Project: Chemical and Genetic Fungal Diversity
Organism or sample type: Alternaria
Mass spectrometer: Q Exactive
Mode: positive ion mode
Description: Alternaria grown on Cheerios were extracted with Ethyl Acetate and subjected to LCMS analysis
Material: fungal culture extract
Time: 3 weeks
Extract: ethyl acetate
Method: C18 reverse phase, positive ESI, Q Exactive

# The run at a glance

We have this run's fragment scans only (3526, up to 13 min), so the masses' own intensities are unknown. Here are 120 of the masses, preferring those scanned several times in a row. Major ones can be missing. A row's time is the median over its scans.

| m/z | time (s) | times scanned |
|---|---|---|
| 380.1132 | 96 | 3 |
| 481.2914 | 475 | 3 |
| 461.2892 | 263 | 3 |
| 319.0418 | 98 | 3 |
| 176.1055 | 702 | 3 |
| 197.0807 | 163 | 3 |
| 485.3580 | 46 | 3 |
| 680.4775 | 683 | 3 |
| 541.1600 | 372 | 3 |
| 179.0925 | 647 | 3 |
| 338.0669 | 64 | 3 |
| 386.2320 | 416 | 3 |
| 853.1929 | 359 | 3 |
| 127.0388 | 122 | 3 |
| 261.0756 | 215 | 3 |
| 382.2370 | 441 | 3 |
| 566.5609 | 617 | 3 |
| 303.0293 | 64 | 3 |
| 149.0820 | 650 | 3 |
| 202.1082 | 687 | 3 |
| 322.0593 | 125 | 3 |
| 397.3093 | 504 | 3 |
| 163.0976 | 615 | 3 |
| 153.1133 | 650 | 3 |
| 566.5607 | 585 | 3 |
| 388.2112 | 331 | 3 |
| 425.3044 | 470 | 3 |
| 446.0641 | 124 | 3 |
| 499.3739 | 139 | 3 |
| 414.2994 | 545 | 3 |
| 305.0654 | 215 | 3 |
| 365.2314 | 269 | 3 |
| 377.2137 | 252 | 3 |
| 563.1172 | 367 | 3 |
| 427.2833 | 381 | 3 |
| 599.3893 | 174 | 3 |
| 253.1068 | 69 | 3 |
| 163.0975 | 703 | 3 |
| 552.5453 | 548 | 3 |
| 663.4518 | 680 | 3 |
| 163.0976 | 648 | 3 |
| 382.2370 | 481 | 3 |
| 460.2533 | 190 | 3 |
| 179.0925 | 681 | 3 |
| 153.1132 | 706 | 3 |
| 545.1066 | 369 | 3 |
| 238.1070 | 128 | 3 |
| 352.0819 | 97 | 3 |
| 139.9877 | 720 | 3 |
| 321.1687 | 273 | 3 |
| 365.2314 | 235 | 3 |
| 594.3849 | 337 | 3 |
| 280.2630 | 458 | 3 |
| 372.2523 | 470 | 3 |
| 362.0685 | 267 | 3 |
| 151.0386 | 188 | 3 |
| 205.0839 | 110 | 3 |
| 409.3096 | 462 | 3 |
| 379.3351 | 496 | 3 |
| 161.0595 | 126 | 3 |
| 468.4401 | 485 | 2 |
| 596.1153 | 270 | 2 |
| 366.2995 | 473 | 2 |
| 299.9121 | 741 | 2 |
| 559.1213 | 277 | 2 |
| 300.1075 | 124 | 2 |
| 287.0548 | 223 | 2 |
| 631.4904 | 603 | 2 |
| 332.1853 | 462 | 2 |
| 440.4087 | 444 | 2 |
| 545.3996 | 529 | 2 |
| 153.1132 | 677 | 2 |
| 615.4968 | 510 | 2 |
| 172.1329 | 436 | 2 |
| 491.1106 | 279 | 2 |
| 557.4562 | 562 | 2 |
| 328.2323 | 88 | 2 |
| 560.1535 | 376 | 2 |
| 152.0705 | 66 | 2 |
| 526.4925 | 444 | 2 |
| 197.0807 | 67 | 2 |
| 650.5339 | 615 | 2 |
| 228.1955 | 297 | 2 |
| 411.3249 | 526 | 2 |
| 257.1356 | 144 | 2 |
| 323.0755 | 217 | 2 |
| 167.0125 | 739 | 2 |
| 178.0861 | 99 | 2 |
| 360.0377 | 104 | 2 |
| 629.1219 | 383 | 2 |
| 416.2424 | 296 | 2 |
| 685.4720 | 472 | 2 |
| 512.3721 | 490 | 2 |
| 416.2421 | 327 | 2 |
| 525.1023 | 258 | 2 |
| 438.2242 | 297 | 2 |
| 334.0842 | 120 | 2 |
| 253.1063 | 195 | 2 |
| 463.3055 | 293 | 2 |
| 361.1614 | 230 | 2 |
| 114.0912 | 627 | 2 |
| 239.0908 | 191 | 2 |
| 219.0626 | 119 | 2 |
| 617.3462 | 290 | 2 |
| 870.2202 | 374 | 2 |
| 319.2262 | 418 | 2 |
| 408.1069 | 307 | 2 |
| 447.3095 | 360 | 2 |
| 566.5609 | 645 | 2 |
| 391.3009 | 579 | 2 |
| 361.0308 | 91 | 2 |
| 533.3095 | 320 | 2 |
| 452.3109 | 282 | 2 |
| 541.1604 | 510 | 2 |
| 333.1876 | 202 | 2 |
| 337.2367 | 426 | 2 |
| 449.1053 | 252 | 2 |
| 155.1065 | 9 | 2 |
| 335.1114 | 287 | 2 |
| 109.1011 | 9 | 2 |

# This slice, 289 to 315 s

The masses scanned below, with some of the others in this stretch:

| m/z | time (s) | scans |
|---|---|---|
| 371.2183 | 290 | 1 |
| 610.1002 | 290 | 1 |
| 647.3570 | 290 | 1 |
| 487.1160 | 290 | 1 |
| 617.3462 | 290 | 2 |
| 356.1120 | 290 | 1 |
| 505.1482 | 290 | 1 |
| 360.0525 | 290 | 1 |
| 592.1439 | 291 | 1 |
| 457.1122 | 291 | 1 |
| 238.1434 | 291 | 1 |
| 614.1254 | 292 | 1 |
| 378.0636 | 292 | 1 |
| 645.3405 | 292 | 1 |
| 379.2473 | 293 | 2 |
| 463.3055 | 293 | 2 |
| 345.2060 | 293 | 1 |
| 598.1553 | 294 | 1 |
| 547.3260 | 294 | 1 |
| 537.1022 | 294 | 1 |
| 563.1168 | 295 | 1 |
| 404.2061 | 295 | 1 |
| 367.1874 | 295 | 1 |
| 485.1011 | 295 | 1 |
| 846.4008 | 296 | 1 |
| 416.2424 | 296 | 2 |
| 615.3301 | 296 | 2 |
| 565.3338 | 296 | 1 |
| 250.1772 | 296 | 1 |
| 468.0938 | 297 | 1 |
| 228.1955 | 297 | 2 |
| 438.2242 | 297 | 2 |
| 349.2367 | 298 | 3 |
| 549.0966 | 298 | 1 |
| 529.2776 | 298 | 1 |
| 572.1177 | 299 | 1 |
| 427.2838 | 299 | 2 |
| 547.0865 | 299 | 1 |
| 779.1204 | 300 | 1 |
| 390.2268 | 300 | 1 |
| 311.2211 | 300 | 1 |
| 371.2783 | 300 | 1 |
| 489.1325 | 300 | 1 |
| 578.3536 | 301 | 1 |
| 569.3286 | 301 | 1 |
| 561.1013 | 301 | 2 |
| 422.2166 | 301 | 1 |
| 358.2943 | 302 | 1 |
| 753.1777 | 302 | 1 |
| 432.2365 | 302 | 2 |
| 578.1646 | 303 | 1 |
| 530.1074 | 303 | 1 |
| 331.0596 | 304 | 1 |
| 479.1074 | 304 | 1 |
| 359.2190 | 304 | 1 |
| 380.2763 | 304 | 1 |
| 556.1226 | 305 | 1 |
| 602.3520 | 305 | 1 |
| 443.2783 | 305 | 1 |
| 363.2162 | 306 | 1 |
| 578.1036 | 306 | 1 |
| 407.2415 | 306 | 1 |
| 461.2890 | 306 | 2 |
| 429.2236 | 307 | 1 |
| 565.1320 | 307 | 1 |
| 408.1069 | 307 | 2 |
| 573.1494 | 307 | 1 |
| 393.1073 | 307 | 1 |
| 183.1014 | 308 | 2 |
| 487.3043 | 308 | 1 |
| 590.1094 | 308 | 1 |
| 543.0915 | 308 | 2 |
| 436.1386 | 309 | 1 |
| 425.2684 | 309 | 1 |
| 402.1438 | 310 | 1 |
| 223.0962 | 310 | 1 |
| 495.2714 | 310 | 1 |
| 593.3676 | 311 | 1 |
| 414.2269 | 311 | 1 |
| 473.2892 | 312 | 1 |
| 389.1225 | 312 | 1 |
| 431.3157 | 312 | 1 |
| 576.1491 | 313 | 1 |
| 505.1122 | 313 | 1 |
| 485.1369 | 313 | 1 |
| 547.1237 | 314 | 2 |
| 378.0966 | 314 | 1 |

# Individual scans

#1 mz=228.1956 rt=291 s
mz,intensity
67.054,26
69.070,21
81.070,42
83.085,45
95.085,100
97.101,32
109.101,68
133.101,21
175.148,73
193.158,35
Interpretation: Composition C13H26NO2+; not identified further.
Assigned peaks:
- m/z 67.054 C5H7+
- m/z 69.070 C5H9+
- m/z 81.070 C6H9+
- m/z 83.085 C6H11+
- m/z 95.085 C7H11+
- m/z 97.101 C7H13+
- m/z 109.101 C8H13+
- m/z 133.101 C10H13+
- m/z 175.148 C13H19+ loss of 2 H2O + NH3
- m/z 193.158 C13H21O+ loss of H2O + NH3

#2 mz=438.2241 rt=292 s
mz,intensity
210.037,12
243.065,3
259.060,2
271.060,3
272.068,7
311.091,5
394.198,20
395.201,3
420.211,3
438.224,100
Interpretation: C24H33NNaO5+; most likely C24H33NO5 as [M+Na]+. No structure assigned. This scan alone may not settle the call.
Assigned peaks:
- m/z 210.037 C7H9NNaO5+
- m/z 243.065 C14H11O4+
- m/z 259.060 C14H11O5+
- m/z 271.060 C15H11O5+
- m/z 272.068 C15H12O5+•
- m/z 394.198 C22H29NNaO4+ loss of C2H4O
- m/z 438.224 precursor

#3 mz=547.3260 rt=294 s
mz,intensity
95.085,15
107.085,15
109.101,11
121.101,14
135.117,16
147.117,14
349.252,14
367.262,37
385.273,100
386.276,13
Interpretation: C31H47O8+; most likely C31H46O8 as [M+H]+. No structure assigned.
Assigned peaks:
- m/z 95.085 C7H11+
- m/z 107.085 C8H11+
- m/z 109.101 C8H13+
- m/z 121.101 C9H13+
- m/z 135.117 C10H15+
- m/z 147.117 C11H15+
- m/z 349.252 C25H33O+
- m/z 367.262 C25H35O2+
- m/z 385.273 C25H37O3+

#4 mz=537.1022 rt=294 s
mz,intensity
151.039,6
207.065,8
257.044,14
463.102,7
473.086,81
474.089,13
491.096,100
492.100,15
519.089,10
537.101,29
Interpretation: Composition C27H21O12+; not identified further.
Assigned peaks:
- m/z 151.039 C8H7O3+
- m/z 207.065 C11H11O4+
- m/z 257.044 C14H9O5+
- m/z 463.102 C25H19O9+ loss of C2H2O3
- m/z 473.086 C26H17O9+ loss of CH2O2 + H2O
- m/z 491.096 C26H19O10+ loss of CH2O2
- m/z 537.101 precursor

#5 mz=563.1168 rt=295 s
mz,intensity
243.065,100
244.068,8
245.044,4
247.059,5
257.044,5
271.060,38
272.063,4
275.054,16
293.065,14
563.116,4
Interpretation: Tentative composition C29H23O12+.
Assigned peaks:
- m/z 243.065 C14H11O4+
- m/z 247.059 C13H11O5+
- m/z 257.044 C14H9O5+
- m/z 271.060 C15H11O5+
- m/z 275.054 C14H11O6+
- m/z 293.065 C14H13O7+
- m/z 563.116 precursor

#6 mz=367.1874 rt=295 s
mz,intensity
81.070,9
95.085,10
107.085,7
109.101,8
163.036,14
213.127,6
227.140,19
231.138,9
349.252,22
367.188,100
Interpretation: C21H28NaO4+; most likely C21H28O4 as [M+Na]+. No structure assigned.
Assigned peaks:
- m/z 81.070 C6H9+
- m/z 95.085 C7H11+
- m/z 107.085 C8H11+
- m/z 109.101 C8H13+
- m/z 163.036 C7H8NaO3+
- m/z 213.127 C15H17O+
- m/z 227.140 C14H20NaO+
- m/z 231.138 C15H19O2+
- m/z 367.188 precursor

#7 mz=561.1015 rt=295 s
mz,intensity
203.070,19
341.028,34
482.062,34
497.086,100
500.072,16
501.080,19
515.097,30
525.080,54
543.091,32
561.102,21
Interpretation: Composition C29H21O12+; not identified further.
Assigned peaks:
- m/z 203.070 C12H11O3+
- m/z 341.028 C17H9O8+
- m/z 482.062 C27H14O9+•
- m/z 497.086 C28H17O9+ loss of CH2O2 + H2O
- m/z 500.072 C27H16O10+•
- m/z 501.080 C27H17O10+ loss of C2H4O2
- m/z 515.097 C28H19O10+ loss of CH2O2
- m/z 525.080 C29H17O10+ loss of 2 H2O
- m/z 543.091 C29H19O11+ loss of H2O
- m/z 561.102 precursor

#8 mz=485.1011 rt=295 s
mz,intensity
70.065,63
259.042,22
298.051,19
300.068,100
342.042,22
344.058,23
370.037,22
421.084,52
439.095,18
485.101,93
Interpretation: C23H21N2O8S+; most likely C23H20N2O8S as [M+H]+. No structure assigned.
Assigned peaks:
- m/z 70.065 C4H8N+
- m/z 259.042 C14H11O3S+
- m/z 300.068 C16H14NO3S+
- m/z 342.042 C17H12NO5S+
- m/z 344.058 C17H14NO5S+
- m/z 370.037 C18H12NO6S+
- m/z 421.084 C22H17N2O5S+ loss of CH2O2 + H2O
- m/z 439.095 C22H19N2O6S+ loss of CH2O2
- m/z 485.101 precursor

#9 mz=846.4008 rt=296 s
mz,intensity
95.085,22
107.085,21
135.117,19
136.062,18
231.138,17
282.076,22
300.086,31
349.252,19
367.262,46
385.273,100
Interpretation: Small ions: 136.062 C5H6N5+, 135.117 C10H15+, 107.085 C8H11+, 95.085 C7H11+. Possible markers: 136.062 (protonated adenine).

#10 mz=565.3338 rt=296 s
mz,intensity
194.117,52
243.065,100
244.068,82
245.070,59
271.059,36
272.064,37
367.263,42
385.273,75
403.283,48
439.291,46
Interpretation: Unassigned.

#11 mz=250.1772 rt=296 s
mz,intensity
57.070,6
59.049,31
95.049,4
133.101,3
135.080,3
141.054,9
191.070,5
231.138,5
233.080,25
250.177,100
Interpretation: [M+Na]+ of C13H25NO2; a weak lead is 13-aminotridec-8-enoic acid, NCCCCC=CCCCCCCC(=O)O or something close to it. Another ion of the same compound would help confirm this.
Assigned peaks:
- m/z 57.070 C4H9+
- m/z 59.049 C3H7O+
- m/z 95.049 C6H7O+
- m/z 133.101 C10H13+
- m/z 135.080 C9H11O+
- m/z 250.177 precursor

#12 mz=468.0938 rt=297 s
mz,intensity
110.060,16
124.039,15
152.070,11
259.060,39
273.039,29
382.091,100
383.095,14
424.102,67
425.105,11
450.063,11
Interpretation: Small ions: 152.070 C8H10NO2+, 124.039 C6H6NO2+, 110.060 C6H8NO+.

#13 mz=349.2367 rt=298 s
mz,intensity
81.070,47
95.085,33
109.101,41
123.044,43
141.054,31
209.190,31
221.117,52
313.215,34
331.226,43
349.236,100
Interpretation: Composition C21H33O4+; not identified further. Likely class: Prenol lipids.
Assigned peaks:
- m/z 81.070 C6H9+
- m/z 95.085 C7H11+
- m/z 109.101 C8H13+
- m/z 123.044 C7H7O2+
- m/z 141.054 C7H9O3+
- m/z 209.190 C14H25O+
- m/z 221.117 C13H17O3+
- m/z 313.215 C21H29O2+ loss of 2 H2O
- m/z 331.226 C21H31O3+ loss of H2O
- m/z 349.236 precursor

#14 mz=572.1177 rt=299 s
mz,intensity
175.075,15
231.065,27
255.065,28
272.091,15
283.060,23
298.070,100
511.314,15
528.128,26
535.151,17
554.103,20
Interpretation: Tentative composition C30H22NO11+.
Assigned peaks:
- m/z 175.075 C11H11O2+
- m/z 231.065 C13H11O4+
- m/z 255.065 C15H11O4+
- m/z 272.091 C15H14NO4+
- m/z 283.060 C16H11O5+
- m/z 298.070 C16H12NO5+
- m/z 528.128 C29H22NO9+ loss of CO2

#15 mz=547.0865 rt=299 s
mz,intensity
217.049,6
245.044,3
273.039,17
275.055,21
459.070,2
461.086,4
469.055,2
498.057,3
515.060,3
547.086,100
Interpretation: C28H19O12+; most likely C28H18O12 as [M+H]+. No structure assigned.
Assigned peaks:
- m/z 217.049 C12H9O4+
- m/z 245.044 C13H9O5+
- m/z 273.039 C14H9O6+
- m/z 275.055 C14H11O6+
- m/z 459.070 C25H15O9+ loss of C3H4O3
- m/z 461.086 C25H17O9+ loss of C3H2O3
- m/z 498.057 C27H14O10+•
- m/z 515.060 C27H15O11+ loss of CH4O
- m/z 547.086 precursor

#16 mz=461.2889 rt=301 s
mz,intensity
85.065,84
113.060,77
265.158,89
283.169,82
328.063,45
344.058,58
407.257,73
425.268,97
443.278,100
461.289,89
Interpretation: Composition C27H41O6+; not identified further.
Assigned peaks:
- m/z 85.065 C5H9O+
- m/z 113.060 C6H9O2+
- m/z 283.169 C19H23O2+
- m/z 407.257 C27H35O3+ loss of 3 H2O
- m/z 425.268 C27H37O4+ loss of 2 H2O
- m/z 443.278 C27H39O5+ loss of H2O
- m/z 461.289 precursor

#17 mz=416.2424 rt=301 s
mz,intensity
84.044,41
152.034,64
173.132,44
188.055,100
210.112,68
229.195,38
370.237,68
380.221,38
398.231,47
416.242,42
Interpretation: Appears at about the same time as scan 2, and together they fit one molecule, C24H33NO5, as [M+Na]+ there and [M+H]+ here. The ion is then C24H34NO5+.
Assigned peaks:
- m/z 84.044 C4H6NO+
- m/z 152.034 C7H6NO3+
- m/z 173.132 C13H17+
- m/z 188.055 C7H10NO5+
- m/z 210.112 C11H16NO3+
- m/z 229.195 C17H25+
- m/z 370.237 C23H32NO3+ loss of CH2O2
- m/z 380.221 C24H30NO3+ loss of 2 H2O
- m/z 398.231 C24H32NO4+ loss of H2O
- m/z 416.242 precursor

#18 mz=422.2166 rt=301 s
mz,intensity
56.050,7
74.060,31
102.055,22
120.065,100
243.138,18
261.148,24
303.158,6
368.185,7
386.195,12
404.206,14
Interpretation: C22H32NO7+; most likely C22H31NO7 as [M+H]+. No structure assigned. Likely class: Carboxylic acids and derivatives.
Assigned peaks:
- m/z 56.050 C3H6N+
- m/z 74.060 C3H8NO+
- m/z 102.055 C4H8NO2+
- m/z 120.065 C4H10NO3+
- m/z 243.138 C16H19O2+
- m/z 261.148 C16H21O3+
- m/z 303.158 C18H23O4+
- m/z 368.185 C22H26NO4+ loss of 3 H2O
- m/z 386.195 C22H28NO5+ loss of 2 H2O
- m/z 404.206 C22H30NO6+ loss of H2O

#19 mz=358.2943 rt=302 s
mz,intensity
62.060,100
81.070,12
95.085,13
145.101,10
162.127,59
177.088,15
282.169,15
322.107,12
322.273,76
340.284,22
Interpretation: Composition C20H40NO4+; not identified further.
Assigned peaks:
- m/z 62.060 C2H8NO+
- m/z 81.070 C6H9+
- m/z 95.085 C7H11+
- m/z 145.101 C11H13+
- m/z 162.127 C11H16N+
- m/z 322.273 C20H36NO2+ loss of 2 H2O
- m/z 340.284 C20H38NO3+ loss of H2O

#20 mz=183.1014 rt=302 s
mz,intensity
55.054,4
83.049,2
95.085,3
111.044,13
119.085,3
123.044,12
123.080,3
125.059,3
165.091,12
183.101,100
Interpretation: C10H15O3+; most likely C10H14O3 as [M+H]+. No structure assigned.
Assigned peaks:
- m/z 55.054 C4H7+
- m/z 83.049 C5H7O+
- m/z 95.085 C7H11+ loss of C3H4O3
- m/z 111.044 C6H7O2+ loss of C4H8O
- m/z 119.085 C9H11+ loss of CH2O2 + H2O
- m/z 123.044 C7H7O2+ loss of C3H8O
- m/z 123.080 C8H11O+ loss of C2H4O2
- m/z 125.059 C7H9O2+ loss of C3H6O
- m/z 165.091 C10H13O2+ loss of H2O
- m/z 183.101 precursor

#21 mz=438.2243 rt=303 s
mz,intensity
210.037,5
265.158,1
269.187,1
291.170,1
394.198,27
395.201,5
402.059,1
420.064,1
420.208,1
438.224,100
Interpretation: C24H33NNaO5+; most likely C24H33NO5 as [M+Na]+. No structure assigned.
Assigned peaks:
- m/z 210.037 C7H9NNaO5+
- m/z 394.198 C22H29NNaO4+ loss of C2H4O
- m/z 438.224 precursor

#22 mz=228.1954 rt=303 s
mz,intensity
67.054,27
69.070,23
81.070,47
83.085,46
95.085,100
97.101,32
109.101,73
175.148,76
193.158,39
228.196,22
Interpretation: Appears at about the same time as scan 11, and the two masses fit one molecule, C13H25NO2, as [M+Na]+ there and [M+H]+ here. The ion is then C13H26NO2+.
Assigned peaks:
- m/z 67.054 C5H7+
- m/z 69.070 C5H9+
- m/z 81.070 C6H9+
- m/z 83.085 C6H11+
- m/z 95.085 C7H11+
- m/z 97.101 C7H13+
- m/z 109.101 C8H13+
- m/z 175.148 C13H19+ loss of 2 H2O + NH3
- m/z 193.158 C13H21O+ loss of H2O + NH3
- m/z 228.196 precursor

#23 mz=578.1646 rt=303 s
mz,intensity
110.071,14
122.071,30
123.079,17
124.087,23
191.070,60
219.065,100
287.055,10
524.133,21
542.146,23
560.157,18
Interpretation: Precursor loses 3 H2O to 524.133. Small ions: 124.087 C6H10N3+, 122.071 C6H8N3+, 110.071 C5H8N3+.

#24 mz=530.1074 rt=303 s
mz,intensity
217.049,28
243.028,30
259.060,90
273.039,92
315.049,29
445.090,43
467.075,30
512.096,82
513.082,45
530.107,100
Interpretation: Composition C28H20NO10+; not identified further.
Assigned peaks:
- m/z 217.049 C12H9O4+
- m/z 243.028 C13H7O5+
- m/z 259.060 C14H11O5+
- m/z 273.039 C14H9O6+
- m/z 315.049 C16H11O7+
- m/z 445.090 C25H17O8+ loss of C3H3NO2
- m/z 467.075 C27H15O8+ loss of CH5NO2
- m/z 512.096 C28H18NO9+ loss of H2O
- m/z 513.082 C28H17O10+ loss of NH3
- m/z 530.107 precursor

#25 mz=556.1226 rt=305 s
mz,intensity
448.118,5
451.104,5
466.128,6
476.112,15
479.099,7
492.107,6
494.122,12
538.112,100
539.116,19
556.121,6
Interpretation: Composition C30H22NO10+; not identified further.
Assigned peaks:
- m/z 448.118 C28H18NO5+
- m/z 466.128 C28H20NO6+ loss of C2H2O4
- m/z 476.112 C29H18NO6+ loss of CH4O4
- m/z 492.107 C29H18NO7+ loss of CH2O2 + H2O
- m/z 494.122 C29H20NO7+ loss of CH2O3
- m/z 538.112 C30H20NO9+ loss of H2O
- m/z 556.121 precursor

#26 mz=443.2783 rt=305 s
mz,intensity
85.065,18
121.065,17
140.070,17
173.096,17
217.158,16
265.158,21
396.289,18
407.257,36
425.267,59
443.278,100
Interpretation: Composition C27H39O5+; not identified further.
Assigned peaks:
- m/z 85.065 C5H9O+
- m/z 121.065 C8H9O+
- m/z 173.096 C12H13O+
- m/z 217.158 C15H21O+
- m/z 265.158 C19H21O+
- m/z 407.257 C27H35O3+ loss of 2 H2O
- m/z 425.267 C27H37O4+ loss of H2O
- m/z 443.278 precursor

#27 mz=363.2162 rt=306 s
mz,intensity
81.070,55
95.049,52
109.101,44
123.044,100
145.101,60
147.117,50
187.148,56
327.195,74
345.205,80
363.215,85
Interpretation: Composition C21H31O5+; not identified further.
Assigned peaks:
- m/z 81.070 C6H9+
- m/z 95.049 C6H7O+
- m/z 109.101 C8H13+
- m/z 123.044 C7H7O2+
- m/z 145.101 C11H13+
- m/z 147.117 C11H15+
- m/z 187.148 C14H19+
- m/z 327.195 C21H27O3+ loss of 2 H2O
- m/z 345.205 C21H29O4+ loss of H2O
- m/z 363.215 precursor

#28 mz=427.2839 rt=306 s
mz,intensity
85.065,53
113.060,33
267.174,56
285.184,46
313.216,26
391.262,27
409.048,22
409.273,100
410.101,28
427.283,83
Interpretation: Composition C27H39O4+; not identified further. Likely class: Steroids and steroid derivatives.
Assigned peaks:
- m/z 85.065 C5H9O+
- m/z 113.060 C6H9O2+
- m/z 267.174 C19H23O+
- m/z 285.184 C19H25O2+
- m/z 313.216 C21H29O2+
- m/z 391.262 C27H35O2+ loss of 2 H2O
- m/z 409.273 C27H37O3+ loss of H2O
- m/z 427.283 precursor

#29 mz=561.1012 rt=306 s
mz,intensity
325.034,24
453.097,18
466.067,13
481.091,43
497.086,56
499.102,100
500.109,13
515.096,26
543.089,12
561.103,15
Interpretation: C29H21O12+; most likely C29H20O12 as [M+H]+. No structure assigned.
Ranked candidates for C29H20O12 [M+H]+:
- 0.08 Verrulactone E, COc1cc(O)c2c(c1)C1=CC(=O)C3(O)c4c(OC)cc(O)c5c(=O)oc6cc(O)c(O)c(c6c45)C3C1(C)OC2=O
- 0.03 Alternarlactone B, COc1cc(O)c2c(c1)C1=CC(=O)C3(O)Oc4c(O)cc5oc(=O)c6c(O)cc(OC)cc6c5c4C3C1(C)OC2=O
- 0.89 none of these
Assigned peaks:
- m/z 325.034 C17H9O7+
- m/z 453.097 C27H17O7+
- m/z 466.067 C27H14O8+•
- m/z 481.091 C28H17O8+ loss of CH4O4
- m/z 497.086 C28H17O9+ loss of CH2O2 + H2O
- m/z 499.102 C28H19O9+ loss of CH2O3
- m/z 500.109 C28H20O9+•
- m/z 515.096 C28H19O10+ loss of CH2O2
- m/z 561.103 precursor

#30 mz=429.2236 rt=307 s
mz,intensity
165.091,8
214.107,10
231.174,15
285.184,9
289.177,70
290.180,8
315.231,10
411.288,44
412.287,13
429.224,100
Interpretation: C23H34NaO6+; most likely C23H34O6 as [M+Na]+. No structure assigned.
Assigned peaks:
- m/z 165.091 C10H13O2+
- m/z 231.174 C16H23O+
- m/z 285.184 C19H25O2+
- m/z 289.177 C16H26NaO3+
- m/z 315.231 C21H31O2+
- m/z 429.224 precursor

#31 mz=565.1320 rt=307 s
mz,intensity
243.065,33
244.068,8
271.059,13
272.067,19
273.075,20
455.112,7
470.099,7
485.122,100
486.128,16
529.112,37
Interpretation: C29H25O12+; most likely C29H24O12 as [M+H]+. No structure assigned.
Ranked candidates for C29H24O12 [M+H]+:
- 0.13 COc1cc(O)c(C(=O)O)c(-c2c(C)cc(O)c(O)c2-c2c(O)c(O)cc(C)c2-c2cc(O)cc(O)c2C(=O)O)c1 (in silico)
- 0.87 none of these
Assigned peaks:
- m/z 243.065 C14H11O4+
- m/z 271.059 C15H11O5+
- m/z 273.075 C15H13O5+
- m/z 455.112 C27H19O7+
- m/z 485.122 C28H21O8+ loss of CH4O4
- m/z 529.112 C29H21O10+ loss of 2 H2O

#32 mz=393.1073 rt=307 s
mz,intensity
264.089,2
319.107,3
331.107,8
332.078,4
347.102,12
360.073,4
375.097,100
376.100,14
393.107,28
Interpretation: Composition C21H17N2O6+; not identified further.
Assigned peaks:
- m/z 331.107 C20H15N2O3+ loss of CH2O3
- m/z 347.102 C20H15N2O4+ loss of CH2O2
- m/z 375.097 C21H15N2O5+ loss of H2O
- m/z 393.107 precursor

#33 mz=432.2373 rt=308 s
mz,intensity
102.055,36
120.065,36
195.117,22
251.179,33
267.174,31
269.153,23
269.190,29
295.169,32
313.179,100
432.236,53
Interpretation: Composition C24H34NO6+; not identified further.
Assigned peaks:
- m/z 102.055 C4H8NO2+
- m/z 120.065 C4H10NO3+
- m/z 195.117 C15H15+
- m/z 251.179 C19H23+
- m/z 267.174 C19H23O+
- m/z 269.153 C18H21O2+
- m/z 269.190 C19H25O+
- m/z 295.169 C20H23O2+
- m/z 313.179 C20H25O3+
- m/z 432.236 precursor

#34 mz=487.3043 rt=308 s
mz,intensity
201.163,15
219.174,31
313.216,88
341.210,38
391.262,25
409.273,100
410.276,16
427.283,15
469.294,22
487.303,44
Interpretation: Composition C29H43O6+; not identified further.
Assigned peaks:
- m/z 201.163 C15H21+
- m/z 219.174 C15H23O+
- m/z 313.216 C21H29O2+
- m/z 341.210 C22H29O3+
- m/z 391.262 C27H35O2+
- m/z 409.273 C27H37O3+ loss of C2H6O3
- m/z 427.283 C27H39O4+ loss of C2H4O2
- m/z 469.294 C29H41O5+ loss of H2O
- m/z 487.303 precursor

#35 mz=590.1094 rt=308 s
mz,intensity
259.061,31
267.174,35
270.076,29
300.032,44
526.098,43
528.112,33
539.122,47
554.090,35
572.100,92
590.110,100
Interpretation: Precursor loses H2O to 572.100, 2 H2O to 554.090.

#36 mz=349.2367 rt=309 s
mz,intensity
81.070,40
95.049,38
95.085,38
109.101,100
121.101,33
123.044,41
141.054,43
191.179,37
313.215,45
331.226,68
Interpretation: Composition C21H33O4+; not identified further. Likely class: Prenol lipids.
Assigned peaks:
- m/z 81.070 C6H9+
- m/z 95.049 C6H7O+
- m/z 95.085 C7H11+
- m/z 109.101 C8H13+
- m/z 121.101 C9H13+
- m/z 123.044 C7H7O2+
- m/z 141.054 C7H9O3+
- m/z 191.179 C14H23+
- m/z 313.215 C21H29O2+ loss of 2 H2O
- m/z 331.226 C21H31O3+ loss of H2O

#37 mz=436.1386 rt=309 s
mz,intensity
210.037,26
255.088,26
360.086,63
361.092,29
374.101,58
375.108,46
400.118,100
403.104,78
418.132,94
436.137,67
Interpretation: C24H22NO7+; most likely C24H21NO7 as [M+H]+. No structure assigned.
Assigned peaks:
- m/z 255.088 C15H13NO3+•
- m/z 360.086 C21H14NO5+ loss of C3H8O2
- m/z 374.101 C22H16NO5+ loss of C2H6O2
- m/z 375.108 C22H17NO5+•
- m/z 400.118 C24H18NO5+ loss of 2 H2O
- m/z 403.104 C23H17NO6+•
- m/z 436.137 precursor

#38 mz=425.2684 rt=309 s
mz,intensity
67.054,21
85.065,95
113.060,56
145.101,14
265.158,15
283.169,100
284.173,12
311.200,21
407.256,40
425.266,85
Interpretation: Composition C27H37O4+; not identified further.
Assigned peaks:
- m/z 67.054 C5H7+
- m/z 85.065 C5H9O+
- m/z 113.060 C6H9O2+
- m/z 145.101 C11H13+
- m/z 265.158 C19H21O+
- m/z 283.169 C19H23O2+
- m/z 311.200 C21H27O2+
- m/z 407.256 C27H35O3+ loss of H2O
- m/z 425.266 precursor

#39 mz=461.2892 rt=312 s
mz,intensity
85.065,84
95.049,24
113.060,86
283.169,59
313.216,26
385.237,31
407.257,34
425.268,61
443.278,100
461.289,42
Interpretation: Composition C27H41O6+; not identified further.
Assigned peaks:
- m/z 85.065 C5H9O+
- m/z 95.049 C6H7O+
- m/z 113.060 C6H9O2+
- m/z 283.169 C19H23O2+
- m/z 313.216 C21H29O2+
- m/z 385.237 C24H33O4+ loss of C3H8O2
- m/z 407.257 C27H35O3+ loss of 3 H2O
- m/z 425.268 C27H37O4+ loss of 2 H2O
- m/z 443.278 C27H39O5+ loss of H2O
- m/z 461.289 precursor

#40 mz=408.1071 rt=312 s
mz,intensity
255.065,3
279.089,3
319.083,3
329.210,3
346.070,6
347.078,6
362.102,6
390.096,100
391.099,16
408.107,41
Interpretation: Tentative composition C22H18NO7+.
Assigned peaks:
- m/z 346.070 C20H12NO5+ loss of C2H6O2
- m/z 362.102 C21H16NO5+ loss of CH2O2
- m/z 390.096 C22H16NO6+ loss of H2O
- m/z 408.107 precursor

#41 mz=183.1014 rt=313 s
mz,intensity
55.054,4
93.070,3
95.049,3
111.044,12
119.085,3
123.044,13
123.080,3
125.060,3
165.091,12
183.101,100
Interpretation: Composition C10H15O3+; not identified further. May be an in-source fragment.
Assigned peaks:
- m/z 55.054 C4H7+
- m/z 93.070 C7H9+ loss of C3H6O3
- m/z 95.049 C6H7O+ loss of C4H8O2
- m/z 111.044 C6H7O2+ loss of C4H8O
- m/z 119.085 C9H11+ loss of CH2O2 + H2O
- m/z 123.044 C7H7O2+ loss of C3H8O
- m/z 123.080 C8H11O+ loss of C2H4O2
- m/z 125.060 C7H9O2+ loss of C3H6O
- m/z 165.091 C10H13O2+ loss of H2O
- m/z 183.101 precursor

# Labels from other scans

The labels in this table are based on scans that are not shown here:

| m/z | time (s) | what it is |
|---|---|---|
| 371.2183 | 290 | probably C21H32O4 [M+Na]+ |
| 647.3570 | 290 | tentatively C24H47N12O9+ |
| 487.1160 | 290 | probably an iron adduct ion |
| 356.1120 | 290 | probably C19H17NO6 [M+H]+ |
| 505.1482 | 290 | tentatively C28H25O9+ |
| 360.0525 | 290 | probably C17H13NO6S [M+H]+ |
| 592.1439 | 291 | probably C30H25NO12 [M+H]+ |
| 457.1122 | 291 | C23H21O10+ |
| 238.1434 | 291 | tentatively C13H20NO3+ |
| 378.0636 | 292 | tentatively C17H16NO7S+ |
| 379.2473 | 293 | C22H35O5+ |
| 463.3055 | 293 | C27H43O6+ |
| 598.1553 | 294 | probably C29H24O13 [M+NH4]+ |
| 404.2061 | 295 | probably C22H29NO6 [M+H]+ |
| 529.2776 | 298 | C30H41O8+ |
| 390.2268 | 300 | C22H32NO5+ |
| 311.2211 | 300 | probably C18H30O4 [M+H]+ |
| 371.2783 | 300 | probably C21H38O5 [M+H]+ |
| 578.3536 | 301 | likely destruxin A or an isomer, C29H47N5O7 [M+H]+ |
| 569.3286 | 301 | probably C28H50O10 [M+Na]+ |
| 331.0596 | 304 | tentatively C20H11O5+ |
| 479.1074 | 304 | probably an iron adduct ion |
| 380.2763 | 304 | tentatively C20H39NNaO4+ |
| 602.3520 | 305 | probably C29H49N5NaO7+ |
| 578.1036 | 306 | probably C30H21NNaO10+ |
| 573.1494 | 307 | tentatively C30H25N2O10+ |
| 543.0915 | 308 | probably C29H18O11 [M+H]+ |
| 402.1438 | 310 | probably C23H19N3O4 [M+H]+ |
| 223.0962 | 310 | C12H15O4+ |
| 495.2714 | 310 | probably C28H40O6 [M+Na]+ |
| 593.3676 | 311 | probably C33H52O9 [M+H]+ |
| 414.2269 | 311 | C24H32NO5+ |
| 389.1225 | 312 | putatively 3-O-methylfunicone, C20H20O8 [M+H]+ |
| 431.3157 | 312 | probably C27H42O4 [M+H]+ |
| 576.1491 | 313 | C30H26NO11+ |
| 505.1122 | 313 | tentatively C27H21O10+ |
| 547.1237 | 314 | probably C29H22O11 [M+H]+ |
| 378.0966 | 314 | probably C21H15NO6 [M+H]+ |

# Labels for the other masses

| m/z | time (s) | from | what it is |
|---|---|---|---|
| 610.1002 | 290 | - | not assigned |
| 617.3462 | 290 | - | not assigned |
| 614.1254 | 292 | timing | probably [M+Na]+ of the molecule that gives 592.1439 (C30H25NO12) |
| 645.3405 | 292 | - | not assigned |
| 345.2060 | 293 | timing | probably [M+H]+ of the molecule that gives 367.1874 (C21H28O4) |
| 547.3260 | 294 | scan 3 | probably C31H46O8 [M+H]+ |
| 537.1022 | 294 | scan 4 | C27H21O12+ |
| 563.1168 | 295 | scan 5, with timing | probably [M+H-H2O]+ of the molecule that gives 598.1553 (C29H24O13) |
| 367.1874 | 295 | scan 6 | probably C21H28O4 [M+Na]+ |
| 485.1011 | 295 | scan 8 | probably C23H20N2O8S [M+H]+ |
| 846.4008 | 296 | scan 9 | not assigned |
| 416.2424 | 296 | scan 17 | probably C24H33NO5 [M+H]+ |
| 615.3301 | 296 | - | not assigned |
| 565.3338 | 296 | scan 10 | not assigned |
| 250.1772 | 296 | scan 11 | tentatively 13-aminotridec-8-enoic acid or an isomer, C13H25NO2 [M+Na]+ |
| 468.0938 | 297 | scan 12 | not assigned |
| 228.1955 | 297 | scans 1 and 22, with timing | probably [M+H]+ of the molecule that gives 250.1772 (tentatively 13-aminotridec-8-enoic acid or an isomer) |
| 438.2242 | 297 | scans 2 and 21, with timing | probably [M+Na]+ of the molecule that gives 416.2424 (C24H33NO5) |
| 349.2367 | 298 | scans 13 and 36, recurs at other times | C21H33O4+ (perhaps background, or a peak's tail) |
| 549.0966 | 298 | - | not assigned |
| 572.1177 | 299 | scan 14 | tentatively C30H22NO11+ |
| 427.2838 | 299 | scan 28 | C27H39O4+ |
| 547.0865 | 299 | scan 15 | probably C28H18O12 [M+H]+ |
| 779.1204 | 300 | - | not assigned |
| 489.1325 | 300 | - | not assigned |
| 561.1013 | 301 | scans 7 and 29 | probably C29H20O12 [M+H]+ |
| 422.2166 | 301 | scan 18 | probably C22H31NO7 [M+H]+ |
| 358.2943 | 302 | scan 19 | C20H40NO4+ |
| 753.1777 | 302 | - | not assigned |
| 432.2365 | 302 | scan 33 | C24H34NO6+ |
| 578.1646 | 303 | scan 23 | not assigned |
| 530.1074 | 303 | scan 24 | C28H20NO10+ |
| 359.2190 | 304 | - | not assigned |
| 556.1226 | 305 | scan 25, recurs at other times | C30H22NO10+ (perhaps background, or a peak's tail) |
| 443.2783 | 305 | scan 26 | C27H39O5+ |
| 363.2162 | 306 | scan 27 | C21H31O5+ |
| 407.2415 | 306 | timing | probably [M+H]+ of the molecule that gives 429.2236 (C23H34O6) |
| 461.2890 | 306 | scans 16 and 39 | C27H41O6+ |
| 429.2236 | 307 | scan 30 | probably C23H34O6 [M+Na]+ |
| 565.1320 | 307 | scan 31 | probably C29H24O12 [M+H]+ |
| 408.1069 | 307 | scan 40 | tentatively C22H18NO7+ |
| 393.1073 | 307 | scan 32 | C21H17N2O6+ |
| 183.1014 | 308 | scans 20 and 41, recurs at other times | probably C10H14O3 [M+H]+ (perhaps background, or a peak's tail) |
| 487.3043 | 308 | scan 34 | C29H43O6+ |
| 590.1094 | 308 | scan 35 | not assigned |
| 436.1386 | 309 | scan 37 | probably C24H21NO7 [M+H]+ |
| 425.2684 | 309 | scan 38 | C27H37O4+ |
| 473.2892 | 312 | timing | probably [M+H]+ of the molecule that gives 495.2714 (C28H40O6) |
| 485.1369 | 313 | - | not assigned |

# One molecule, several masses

- At 291 s, 2 masses probably come from one molecule, C30H25NO12: 592.1439 [M+H]+ and 614.1254 [M+Na]+.
- At 294 s, 2 masses probably come from one molecule, C29H24O13: 598.1553 [M+NH4]+ and 563.1168 [M+H-H2O]+.
- At 295 s, 2 masses probably come from one molecule, C21H28O4: 367.1874 [M+Na]+ and 345.2060 [M+H]+.
- At 296 s, 2 masses probably come from one molecule, C24H33NO5: 416.2424 [M+H]+ and 438.2242 [M+Na]+.
- At 296 s, 2 masses probably come from one molecule, tentatively 13-aminotridec-8-enoic acid or an isomer (C13H25NO2): 250.1772 [M+Na]+ and 228.1955 [M+H]+.
- At 307 s, 2 masses probably come from one molecule, C23H34O6: 429.2236 [M+Na]+ and 407.2415 [M+H]+.
- At 310 s, 2 masses probably come from one molecule, C28H40O6: 495.2714 [M+Na]+ and 473.2892 [M+H]+.